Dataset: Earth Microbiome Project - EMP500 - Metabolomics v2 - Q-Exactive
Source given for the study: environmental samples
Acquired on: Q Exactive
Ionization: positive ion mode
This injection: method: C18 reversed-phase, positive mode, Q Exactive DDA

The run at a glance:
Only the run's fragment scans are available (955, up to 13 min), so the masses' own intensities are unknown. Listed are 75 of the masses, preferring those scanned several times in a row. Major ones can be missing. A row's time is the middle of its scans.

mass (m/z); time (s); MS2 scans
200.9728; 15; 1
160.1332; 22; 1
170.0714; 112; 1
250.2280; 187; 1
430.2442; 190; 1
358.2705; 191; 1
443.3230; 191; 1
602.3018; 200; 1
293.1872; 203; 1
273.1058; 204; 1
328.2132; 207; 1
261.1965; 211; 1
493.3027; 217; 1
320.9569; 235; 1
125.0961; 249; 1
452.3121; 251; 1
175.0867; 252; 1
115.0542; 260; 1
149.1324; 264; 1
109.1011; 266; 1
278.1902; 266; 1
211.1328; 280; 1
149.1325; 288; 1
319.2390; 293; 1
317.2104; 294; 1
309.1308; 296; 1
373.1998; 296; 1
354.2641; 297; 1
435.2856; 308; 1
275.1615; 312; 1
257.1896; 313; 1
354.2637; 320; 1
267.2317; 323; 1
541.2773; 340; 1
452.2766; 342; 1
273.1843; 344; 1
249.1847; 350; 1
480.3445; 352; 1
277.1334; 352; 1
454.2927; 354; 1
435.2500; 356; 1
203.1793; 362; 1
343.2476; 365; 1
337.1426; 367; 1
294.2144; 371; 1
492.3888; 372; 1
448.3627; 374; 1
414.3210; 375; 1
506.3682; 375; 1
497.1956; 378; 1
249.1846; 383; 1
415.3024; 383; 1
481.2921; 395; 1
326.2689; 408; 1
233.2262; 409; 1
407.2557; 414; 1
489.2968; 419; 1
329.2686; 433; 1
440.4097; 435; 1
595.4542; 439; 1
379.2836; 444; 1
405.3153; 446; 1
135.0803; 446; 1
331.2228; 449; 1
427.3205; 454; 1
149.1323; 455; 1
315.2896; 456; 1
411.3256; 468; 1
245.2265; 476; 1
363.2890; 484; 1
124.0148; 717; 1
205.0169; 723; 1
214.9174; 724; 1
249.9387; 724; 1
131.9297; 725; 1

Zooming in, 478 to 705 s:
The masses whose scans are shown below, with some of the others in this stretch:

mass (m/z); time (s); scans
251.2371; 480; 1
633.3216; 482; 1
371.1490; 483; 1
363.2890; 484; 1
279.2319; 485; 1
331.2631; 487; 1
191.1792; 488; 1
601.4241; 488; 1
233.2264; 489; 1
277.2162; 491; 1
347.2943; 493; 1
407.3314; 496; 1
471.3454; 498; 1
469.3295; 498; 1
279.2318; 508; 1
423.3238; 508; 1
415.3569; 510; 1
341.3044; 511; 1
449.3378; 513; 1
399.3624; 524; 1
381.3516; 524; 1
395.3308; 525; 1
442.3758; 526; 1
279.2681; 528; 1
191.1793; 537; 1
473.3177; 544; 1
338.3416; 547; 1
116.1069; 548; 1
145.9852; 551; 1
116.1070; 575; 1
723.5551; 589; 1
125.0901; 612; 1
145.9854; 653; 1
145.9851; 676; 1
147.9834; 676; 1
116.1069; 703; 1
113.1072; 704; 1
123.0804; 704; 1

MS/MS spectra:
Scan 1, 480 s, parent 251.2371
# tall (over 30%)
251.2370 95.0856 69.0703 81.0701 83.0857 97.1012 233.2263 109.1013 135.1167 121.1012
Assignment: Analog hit: FA 18:1 | [M+H-H2O]+ | delta -14.0157 | -CH2. Ion formula C17H31O+.
Peak assignments: 251.2370 C17H31O+ precursor; 233.2263 C17H29+ (loss of H2O); 135.1167 C10H15+; 121.1012 C9H13+; 109.1013 C8H13+; 97.1012 C7H13+; 95.0856 C7H11+; 83.0857 C6H11+; 81.0701 C6H9+; 69.0703 C5H9+

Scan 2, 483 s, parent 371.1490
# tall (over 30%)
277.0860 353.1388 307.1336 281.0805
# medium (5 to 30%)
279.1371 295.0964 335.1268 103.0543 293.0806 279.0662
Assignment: The ion is C21H23O6+.
Peak assignments: 353.1388 C21H21O5+ (loss of H2O); 335.1268 C21H19O4+ (loss of 2 H2O); 307.1336 C20H19O3+ (loss of CH2O2 + H2O); 295.0964 C18H15O4+ (loss of C3H8O2); 293.0806 C18H13O4+; 281.0805 C17H13O4+ (loss of C4H10O2); 279.1371 C19H19O2+ (loss of C2H4O4); 277.0860 C18H13O3+; 103.0543 C8H7+

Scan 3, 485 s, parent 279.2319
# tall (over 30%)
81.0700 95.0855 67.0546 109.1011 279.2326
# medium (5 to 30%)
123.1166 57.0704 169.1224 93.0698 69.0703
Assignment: The ion is C18H31O2+. Class: Fatty Acyls.
Peak assignments: 279.2326 C18H31O2+ precursor; 169.1224 C10H17O2+; 123.1166 C9H15+; 109.1011 C8H13+; 95.0855 C7H11+; 93.0698 C7H9+; 81.0700 C6H9+; 69.0703 C5H9+; 67.0546 C5H7+; 57.0704 C4H9+

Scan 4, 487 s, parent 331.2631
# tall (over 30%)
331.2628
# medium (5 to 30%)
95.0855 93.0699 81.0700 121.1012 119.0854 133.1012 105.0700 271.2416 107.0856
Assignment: The ion is C22H35O2+. Class: Fatty Acyls.
Peak assignments: 331.2628 C22H35O2+ precursor; 271.2416 C20H31+ (loss of C2H4O2); 133.1012 C10H13+; 121.1012 C9H13+; 119.0854 C9H11+; 107.0856 C8H11+; 105.0700 C8H9+; 95.0855 C7H11+; 93.0699 C7H9+; 81.0700 C6H9+

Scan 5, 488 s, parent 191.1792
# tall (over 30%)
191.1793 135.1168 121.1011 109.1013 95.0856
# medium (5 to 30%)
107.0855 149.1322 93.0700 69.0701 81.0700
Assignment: The ion is C14H23+.
Peak assignments: 191.1793 C14H23+ precursor; 149.1322 C11H17+ (loss of C3H6); 135.1168 C10H15+ (loss of C4H8); 121.1011 C9H13+ (loss of C5H10); 109.1013 C8H13+ (loss of C6H10); 107.0855 C8H11+ (loss of C6H12); 95.0856 C7H11+ (loss of C7H12); 93.0700 C7H9+ (loss of C7H14); 81.0700 C6H9+; 69.0701 C5H9+

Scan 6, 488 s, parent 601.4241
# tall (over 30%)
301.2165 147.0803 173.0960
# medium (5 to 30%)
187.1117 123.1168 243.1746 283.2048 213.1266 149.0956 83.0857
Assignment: The ion is C40H57O4+.
Peak assignments: 301.2165 C20H29O2+; 283.2048 C20H27O+; 243.1746 C17H23O+; 213.1266 C15H17O+; 187.1117 C13H15O+; 173.0960 C12H13O+; 149.0956 C10H13O+; 147.0803 C10H11O+; 123.1168 C9H15+; 83.0857 C6H11+

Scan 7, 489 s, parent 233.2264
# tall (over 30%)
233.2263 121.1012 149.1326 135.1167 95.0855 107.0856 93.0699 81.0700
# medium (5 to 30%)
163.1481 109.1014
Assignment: The ion is C17H29+.
Peak assignments: 233.2263 C17H29+ precursor; 163.1481 C12H19+ (loss of C5H10); 149.1326 C11H17+ (loss of C6H12); 135.1167 C10H15+ (loss of C7H14); 121.1012 C9H13+; 109.1014 C8H13+; 107.0856 C8H11+; 95.0855 C7H11+; 93.0699 C7H9+; 81.0700 C6H9+

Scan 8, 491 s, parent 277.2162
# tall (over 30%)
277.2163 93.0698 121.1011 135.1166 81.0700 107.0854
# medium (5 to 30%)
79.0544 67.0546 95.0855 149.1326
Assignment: The ion is C18H29O2+.
Peak assignments: 277.2163 C18H29O2+ precursor; 149.1326 C11H17+; 135.1166 C10H15+; 121.1011 C9H13+; 107.0854 C8H11+; 95.0855 C7H11+; 93.0698 C7H9+; 81.0700 C6H9+; 79.0544 C6H7+; 67.0546 C5H7+

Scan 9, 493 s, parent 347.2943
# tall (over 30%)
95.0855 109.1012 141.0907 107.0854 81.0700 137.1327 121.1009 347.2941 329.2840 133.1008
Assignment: The ion is C23H39O2+.
Peak assignments: 347.2941 C23H39O2+ precursor; 329.2840 C23H37O+ (loss of H2O); 141.0907 C8H13O2+; 137.1327 C10H17+; 133.1008 C10H13+; 121.1009 C9H13+; 109.1012 C8H13+; 107.0854 C8H11+; 95.0855 C7H11+; 81.0700 C6H9+

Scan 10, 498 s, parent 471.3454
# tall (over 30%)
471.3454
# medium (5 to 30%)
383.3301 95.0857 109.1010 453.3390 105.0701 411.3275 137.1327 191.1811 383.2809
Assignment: Best ion formula, uncertain: C30H47O4+. This scan alone may not settle the call.
Peak assignments: 471.3454 C30H47O4+ precursor; 383.3301 C27H43O+ (loss of C3H4O3); 137.1327 C10H17+; 109.1010 C8H13+; 105.0701 C8H9+; 95.0857 C7H11+

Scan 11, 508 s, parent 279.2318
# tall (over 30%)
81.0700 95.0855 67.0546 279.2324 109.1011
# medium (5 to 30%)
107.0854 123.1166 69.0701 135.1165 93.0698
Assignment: The ion is C18H31O2+. Class: Fatty Acyls.
Peak assignments: 279.2324 C18H31O2+ precursor; 135.1165 C10H15+; 123.1166 C9H15+; 109.1011 C8H13+; 107.0854 C8H11+; 95.0855 C7H11+; 93.0698 C7H9+; 81.0700 C6H9+; 69.0701 C5H9+; 67.0546 C5H7+

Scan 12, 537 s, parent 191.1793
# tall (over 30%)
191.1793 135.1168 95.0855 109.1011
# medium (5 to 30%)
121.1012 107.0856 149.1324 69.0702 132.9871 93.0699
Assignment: The ion is C14H23+.
Peak assignments: 191.1793 C14H23+ precursor; 149.1324 C11H17+ (loss of C3H6); 135.1168 C10H15+ (loss of C4H8); 121.1012 C9H13+ (loss of C5H10); 109.1011 C8H13+ (loss of C6H10); 107.0856 C8H11+ (loss of C6H12); 95.0855 C7H11+ (loss of C7H12); 93.0699 C7H9+ (loss of C7H14); 69.0702 C5H9+

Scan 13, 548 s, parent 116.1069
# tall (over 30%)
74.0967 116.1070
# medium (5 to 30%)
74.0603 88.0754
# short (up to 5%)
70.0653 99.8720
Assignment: The ion is C6H14NO+. Class: Carboxylic acids and derivatives.
Peak assignments: 116.1070 C6H14NO+ precursor; 88.0754 C4H10NO+ (loss of C2H4); 74.0967 C4H12N+ (loss of C2H2O); 74.0603 C3H8NO+ (loss of C3H6); 70.0653 C4H8N+ (loss of C2H6O)

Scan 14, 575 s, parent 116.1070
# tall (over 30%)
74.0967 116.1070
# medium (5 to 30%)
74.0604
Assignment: The ion is C6H14NO+. Class: Carboxylic acids and derivatives.
Peak assignments: 116.1070 C6H14NO+ precursor; 74.0967 C4H12N+ (loss of C2H2O); 74.0604 C3H8NO+ (loss of C3H6)

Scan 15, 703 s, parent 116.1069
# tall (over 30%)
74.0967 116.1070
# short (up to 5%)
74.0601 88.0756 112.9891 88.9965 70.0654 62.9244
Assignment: The ion is C6H14NO+. Class: Carboxylic acids and derivatives.
Peak assignments: 116.1070 C6H14NO+ precursor; 74.0967 C4H12N+ (loss of C2H2O); 74.0601 C3H8NO+ (loss of C3H6)

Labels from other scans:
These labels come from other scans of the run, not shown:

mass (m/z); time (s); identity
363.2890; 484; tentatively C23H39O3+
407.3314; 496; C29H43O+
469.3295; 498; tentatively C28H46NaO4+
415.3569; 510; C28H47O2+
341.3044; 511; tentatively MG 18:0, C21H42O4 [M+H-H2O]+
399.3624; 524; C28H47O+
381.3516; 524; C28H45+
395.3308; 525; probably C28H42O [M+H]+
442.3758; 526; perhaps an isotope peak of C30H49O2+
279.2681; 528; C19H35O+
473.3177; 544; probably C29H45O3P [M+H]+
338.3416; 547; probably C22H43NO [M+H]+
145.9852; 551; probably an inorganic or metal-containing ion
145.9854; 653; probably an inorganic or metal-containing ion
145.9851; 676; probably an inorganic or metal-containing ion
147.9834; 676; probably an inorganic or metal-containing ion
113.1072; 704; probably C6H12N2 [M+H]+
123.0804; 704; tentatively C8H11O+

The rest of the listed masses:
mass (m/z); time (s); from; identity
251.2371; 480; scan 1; C17H31O+
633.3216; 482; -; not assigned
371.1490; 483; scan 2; C21H23O6+
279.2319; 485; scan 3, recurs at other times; C18H31O2+ (perhaps background, or a peak's tail)
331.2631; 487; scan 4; C22H35O2+
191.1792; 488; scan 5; C14H23+
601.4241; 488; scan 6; C40H57O4+
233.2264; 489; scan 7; C17H29+
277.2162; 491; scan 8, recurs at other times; C18H29O2+ (perhaps background, or a peak's tail)
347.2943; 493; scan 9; C23H39O2+
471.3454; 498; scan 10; tentatively C30H47O4+
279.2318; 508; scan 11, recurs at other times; C18H31O2+ (perhaps background, or a peak's tail)
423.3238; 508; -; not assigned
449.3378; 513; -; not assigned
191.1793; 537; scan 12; C14H23+
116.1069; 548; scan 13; C6H14NO+
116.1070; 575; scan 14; C6H14NO+
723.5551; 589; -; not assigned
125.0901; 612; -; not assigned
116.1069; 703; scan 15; C6H14NO+